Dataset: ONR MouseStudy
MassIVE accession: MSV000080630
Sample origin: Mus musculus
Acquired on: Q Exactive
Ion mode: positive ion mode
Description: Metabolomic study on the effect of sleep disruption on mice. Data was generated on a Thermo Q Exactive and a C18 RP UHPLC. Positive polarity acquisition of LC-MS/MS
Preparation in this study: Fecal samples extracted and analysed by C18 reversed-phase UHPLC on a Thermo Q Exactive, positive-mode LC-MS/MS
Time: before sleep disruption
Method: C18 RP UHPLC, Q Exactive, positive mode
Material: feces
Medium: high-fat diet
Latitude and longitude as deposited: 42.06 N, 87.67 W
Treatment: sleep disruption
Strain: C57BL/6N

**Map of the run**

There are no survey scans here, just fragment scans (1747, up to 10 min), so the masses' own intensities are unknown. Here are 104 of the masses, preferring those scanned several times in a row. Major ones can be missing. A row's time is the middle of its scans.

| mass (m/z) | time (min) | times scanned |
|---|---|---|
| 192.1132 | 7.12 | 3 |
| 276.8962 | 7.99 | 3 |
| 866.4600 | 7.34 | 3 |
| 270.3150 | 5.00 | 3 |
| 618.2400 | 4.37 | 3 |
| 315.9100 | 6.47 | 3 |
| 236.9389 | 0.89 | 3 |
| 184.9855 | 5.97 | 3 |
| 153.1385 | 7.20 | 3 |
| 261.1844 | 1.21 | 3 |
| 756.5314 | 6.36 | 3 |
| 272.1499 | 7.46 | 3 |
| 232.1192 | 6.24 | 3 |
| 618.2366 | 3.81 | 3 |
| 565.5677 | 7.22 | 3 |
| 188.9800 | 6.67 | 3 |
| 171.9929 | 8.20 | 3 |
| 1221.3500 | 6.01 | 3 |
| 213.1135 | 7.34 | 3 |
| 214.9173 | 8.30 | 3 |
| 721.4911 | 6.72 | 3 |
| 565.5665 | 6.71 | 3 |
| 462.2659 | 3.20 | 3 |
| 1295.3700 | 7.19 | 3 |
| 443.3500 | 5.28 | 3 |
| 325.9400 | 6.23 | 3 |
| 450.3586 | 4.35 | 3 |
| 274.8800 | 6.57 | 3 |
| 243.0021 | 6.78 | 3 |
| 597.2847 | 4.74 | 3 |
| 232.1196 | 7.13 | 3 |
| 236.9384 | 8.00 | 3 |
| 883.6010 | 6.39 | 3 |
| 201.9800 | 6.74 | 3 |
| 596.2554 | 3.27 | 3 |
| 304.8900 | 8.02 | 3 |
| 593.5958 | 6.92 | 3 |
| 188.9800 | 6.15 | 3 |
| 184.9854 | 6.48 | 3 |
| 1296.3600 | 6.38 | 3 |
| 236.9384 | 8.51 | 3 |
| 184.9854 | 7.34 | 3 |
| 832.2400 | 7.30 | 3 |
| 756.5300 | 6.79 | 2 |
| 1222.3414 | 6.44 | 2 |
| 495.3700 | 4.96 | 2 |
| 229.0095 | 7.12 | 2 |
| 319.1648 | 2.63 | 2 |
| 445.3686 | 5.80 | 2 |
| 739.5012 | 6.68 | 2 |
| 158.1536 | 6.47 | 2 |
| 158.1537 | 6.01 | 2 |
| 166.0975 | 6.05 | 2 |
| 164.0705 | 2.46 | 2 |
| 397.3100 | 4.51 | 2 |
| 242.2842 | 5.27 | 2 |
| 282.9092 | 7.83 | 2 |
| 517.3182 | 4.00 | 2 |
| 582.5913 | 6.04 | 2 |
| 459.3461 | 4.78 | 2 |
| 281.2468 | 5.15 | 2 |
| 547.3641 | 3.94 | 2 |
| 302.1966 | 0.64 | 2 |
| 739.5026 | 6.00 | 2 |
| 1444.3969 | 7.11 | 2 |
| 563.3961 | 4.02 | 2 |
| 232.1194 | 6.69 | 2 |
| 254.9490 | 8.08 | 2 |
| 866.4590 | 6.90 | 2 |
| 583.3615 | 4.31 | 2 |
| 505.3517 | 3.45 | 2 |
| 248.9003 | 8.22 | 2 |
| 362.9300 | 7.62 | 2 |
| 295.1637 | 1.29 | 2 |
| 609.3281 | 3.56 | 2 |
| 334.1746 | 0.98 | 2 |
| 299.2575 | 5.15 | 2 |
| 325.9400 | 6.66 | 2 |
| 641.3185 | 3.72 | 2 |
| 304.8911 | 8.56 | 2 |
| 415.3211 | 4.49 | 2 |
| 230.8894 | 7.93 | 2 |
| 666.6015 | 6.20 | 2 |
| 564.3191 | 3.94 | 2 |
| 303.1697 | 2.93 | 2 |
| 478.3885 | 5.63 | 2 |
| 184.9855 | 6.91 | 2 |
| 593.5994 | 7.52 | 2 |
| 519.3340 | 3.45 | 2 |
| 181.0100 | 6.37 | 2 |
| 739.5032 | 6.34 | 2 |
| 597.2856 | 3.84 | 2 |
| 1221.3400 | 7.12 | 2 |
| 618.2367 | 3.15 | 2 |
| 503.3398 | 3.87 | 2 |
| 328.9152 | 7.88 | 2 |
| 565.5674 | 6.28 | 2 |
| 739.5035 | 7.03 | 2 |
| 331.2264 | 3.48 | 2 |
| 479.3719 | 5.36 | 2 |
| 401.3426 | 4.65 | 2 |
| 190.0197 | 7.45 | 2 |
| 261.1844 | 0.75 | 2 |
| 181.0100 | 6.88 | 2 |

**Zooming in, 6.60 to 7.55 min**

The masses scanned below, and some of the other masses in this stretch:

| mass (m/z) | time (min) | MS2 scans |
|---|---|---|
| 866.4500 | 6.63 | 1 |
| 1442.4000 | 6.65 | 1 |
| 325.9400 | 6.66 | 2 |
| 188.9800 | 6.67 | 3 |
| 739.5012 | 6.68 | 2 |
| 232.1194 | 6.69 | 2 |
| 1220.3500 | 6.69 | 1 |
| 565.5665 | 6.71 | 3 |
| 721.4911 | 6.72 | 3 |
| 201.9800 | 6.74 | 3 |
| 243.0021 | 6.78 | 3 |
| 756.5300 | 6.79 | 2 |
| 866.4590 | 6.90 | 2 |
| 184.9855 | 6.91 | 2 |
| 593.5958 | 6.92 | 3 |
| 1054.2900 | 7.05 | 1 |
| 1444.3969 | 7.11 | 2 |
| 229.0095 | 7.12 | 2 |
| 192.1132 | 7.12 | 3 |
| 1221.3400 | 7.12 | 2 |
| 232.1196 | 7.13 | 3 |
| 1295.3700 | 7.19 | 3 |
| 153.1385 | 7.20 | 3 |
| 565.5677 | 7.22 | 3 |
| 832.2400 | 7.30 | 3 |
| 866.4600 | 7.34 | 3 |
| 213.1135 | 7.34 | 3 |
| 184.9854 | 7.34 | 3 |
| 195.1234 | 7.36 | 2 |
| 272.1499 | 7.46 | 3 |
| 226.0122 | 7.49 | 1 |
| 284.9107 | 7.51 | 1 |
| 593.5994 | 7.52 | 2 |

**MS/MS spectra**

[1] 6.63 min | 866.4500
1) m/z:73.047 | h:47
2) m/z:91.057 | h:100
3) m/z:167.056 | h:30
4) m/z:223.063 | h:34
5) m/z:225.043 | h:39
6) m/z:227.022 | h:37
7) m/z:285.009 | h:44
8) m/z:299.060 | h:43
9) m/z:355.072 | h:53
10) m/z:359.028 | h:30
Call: Likely siloxane background ion. (p = 0.95)

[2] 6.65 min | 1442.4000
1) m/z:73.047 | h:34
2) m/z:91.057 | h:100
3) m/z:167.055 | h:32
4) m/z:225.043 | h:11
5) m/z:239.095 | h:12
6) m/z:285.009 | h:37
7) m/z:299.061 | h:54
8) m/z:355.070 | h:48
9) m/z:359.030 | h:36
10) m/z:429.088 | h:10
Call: Likely siloxane background ion. (p = 0.95)

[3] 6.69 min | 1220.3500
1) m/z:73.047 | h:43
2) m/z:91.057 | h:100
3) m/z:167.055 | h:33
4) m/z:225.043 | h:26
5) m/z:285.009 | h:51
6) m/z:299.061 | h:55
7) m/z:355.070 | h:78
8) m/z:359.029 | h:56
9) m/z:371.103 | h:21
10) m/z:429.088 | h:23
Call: Likely siloxane background ion. (p = 0.95)

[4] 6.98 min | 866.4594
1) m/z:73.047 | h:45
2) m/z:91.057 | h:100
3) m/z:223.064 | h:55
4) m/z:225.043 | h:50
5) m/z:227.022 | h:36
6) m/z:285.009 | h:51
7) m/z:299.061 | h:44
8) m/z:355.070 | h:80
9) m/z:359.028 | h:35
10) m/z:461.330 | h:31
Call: Likely siloxane background ion. (p = 0.95)

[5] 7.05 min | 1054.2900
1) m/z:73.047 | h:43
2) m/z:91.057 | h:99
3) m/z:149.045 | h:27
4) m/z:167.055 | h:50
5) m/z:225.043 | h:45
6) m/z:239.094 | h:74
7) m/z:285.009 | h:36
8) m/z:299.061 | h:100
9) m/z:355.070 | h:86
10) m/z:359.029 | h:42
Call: Likely siloxane background ion. (p = 0.95)

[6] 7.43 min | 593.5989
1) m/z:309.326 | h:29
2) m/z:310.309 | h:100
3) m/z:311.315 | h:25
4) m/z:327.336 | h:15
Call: Likely CCCCCCCCCCCCCCCCCC(=O)NCCNC(=O)CCCCCCCCCCCCCCCCC or a close isomer (C38H76N2O2, [M+H]+). (p = 0.75). Class: Fatty Acyls.
Assigned peaks:
  309.326 C20H41N2+
  310.309 C20H40NO+
  327.336 C20H43N2O+

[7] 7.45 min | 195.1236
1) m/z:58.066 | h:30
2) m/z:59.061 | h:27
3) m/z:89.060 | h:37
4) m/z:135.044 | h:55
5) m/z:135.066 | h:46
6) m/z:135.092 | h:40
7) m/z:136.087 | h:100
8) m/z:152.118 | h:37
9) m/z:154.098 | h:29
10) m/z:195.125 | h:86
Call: Likely formula C9H14N4O ([M+H]+, ion C9H15N4O+). (p = 0.78).
Candidates for C9H14N4O [M+H]+, with the chance of each:
  4,5,8-trimethyl-6,7-dihydro-3H-pteridin-2-one, Cc1[nH]c(=O)nc2c1N(C)CCN2C, p=0.07
  [(2-cyano-2-methylcyclohexylidene)amino]urea, CC1(C#N)CCCCC1=NNC(N)=O, p=0.04
  something else, p=0.89
Assigned peaks:
  58.066 C3H8N+
  59.061 C2H7N2+
  135.066 C6H7N4+
  135.092 C8H11N2+
  136.087 C7H10N3+
  152.118 C8H14N3+
  154.098 C7H12N3O+
  195.125 precursor

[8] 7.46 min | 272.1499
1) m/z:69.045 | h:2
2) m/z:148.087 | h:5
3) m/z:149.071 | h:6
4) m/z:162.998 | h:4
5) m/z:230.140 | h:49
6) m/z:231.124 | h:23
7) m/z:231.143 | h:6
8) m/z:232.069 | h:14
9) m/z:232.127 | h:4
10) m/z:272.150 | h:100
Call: Candidate ion formulas, none certain: C13H22NO5+, score 0.18. Neutral losses: C2H2O to 230.140.

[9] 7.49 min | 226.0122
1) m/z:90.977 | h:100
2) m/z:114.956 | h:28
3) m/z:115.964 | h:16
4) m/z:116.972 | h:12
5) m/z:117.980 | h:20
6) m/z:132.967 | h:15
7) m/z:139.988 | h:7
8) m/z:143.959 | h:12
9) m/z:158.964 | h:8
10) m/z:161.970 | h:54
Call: Likely inorganic or metal-containing ion. (p = 0.80)

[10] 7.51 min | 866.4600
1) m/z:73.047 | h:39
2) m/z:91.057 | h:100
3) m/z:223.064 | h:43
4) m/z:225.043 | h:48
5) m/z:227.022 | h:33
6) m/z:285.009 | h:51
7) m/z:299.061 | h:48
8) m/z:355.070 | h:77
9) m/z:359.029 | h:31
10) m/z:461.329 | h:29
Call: Likely siloxane background ion. (p = 0.95)

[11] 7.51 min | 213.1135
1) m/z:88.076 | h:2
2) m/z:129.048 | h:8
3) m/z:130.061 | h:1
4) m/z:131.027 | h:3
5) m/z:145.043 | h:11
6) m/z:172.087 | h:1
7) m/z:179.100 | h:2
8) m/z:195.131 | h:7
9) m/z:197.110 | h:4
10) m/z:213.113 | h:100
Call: Tentative composition C12H13N4+. This ion alone may not settle the call.

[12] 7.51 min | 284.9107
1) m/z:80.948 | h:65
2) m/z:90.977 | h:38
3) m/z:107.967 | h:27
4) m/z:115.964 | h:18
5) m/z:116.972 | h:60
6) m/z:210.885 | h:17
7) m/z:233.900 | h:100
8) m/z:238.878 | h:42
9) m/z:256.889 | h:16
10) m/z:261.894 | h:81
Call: Likely inorganic or metal-containing ion. (p = 0.80)

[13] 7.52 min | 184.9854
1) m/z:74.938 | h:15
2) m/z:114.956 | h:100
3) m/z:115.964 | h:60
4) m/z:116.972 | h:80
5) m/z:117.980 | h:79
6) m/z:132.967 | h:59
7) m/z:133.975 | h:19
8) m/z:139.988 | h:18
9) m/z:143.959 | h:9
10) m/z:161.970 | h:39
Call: Likely inorganic or metal-containing ion. (p = 0.80)

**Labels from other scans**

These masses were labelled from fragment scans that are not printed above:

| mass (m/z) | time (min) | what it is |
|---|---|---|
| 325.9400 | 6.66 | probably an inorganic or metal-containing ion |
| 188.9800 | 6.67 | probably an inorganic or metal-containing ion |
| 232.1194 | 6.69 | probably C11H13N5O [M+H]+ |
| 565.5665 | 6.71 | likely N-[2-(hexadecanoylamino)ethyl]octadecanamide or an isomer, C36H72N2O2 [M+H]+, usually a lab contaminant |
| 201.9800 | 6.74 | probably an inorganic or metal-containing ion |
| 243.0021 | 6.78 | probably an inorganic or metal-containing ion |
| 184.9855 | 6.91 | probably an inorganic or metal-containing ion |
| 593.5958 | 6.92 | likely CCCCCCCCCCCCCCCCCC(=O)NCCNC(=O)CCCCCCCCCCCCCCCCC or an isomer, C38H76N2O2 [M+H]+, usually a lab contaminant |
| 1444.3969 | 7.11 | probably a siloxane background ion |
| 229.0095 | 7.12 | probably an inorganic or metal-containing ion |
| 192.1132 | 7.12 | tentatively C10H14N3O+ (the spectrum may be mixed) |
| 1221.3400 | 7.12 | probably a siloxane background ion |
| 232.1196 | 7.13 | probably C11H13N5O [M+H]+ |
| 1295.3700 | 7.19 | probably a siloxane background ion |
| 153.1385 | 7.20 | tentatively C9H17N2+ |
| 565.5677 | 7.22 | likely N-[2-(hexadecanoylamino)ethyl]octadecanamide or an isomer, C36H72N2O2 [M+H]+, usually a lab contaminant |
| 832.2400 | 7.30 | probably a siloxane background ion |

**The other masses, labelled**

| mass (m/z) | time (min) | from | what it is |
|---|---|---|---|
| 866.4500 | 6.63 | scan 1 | probably a siloxane background ion |
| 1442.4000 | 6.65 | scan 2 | probably a siloxane background ion |
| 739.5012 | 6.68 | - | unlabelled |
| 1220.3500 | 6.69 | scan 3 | probably a siloxane background ion |
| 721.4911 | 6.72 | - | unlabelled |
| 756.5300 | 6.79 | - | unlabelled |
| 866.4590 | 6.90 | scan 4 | probably a siloxane background ion |
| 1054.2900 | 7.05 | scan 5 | probably a siloxane background ion |
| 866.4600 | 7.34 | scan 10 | probably a siloxane background ion |
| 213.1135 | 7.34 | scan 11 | tentatively C12H13N4+ |
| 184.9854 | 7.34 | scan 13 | probably an inorganic or metal-containing ion |
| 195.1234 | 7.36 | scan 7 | probably C9H14N4O [M+H]+ |
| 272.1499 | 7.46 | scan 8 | unlabelled |
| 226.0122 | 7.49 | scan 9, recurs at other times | probably an inorganic or metal-containing ion (perhaps background, or a peak's tail) |
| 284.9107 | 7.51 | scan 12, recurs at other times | probably an inorganic or metal-containing ion (perhaps background, or a peak's tail) |
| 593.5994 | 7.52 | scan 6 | likely CCCCCCCCCCCCCCCCCC(=O)NCCNC(=O)CCCCCCCCCCCCCCCCC or an isomer, C38H76N2O2 [M+H]+, usually a lab contaminant |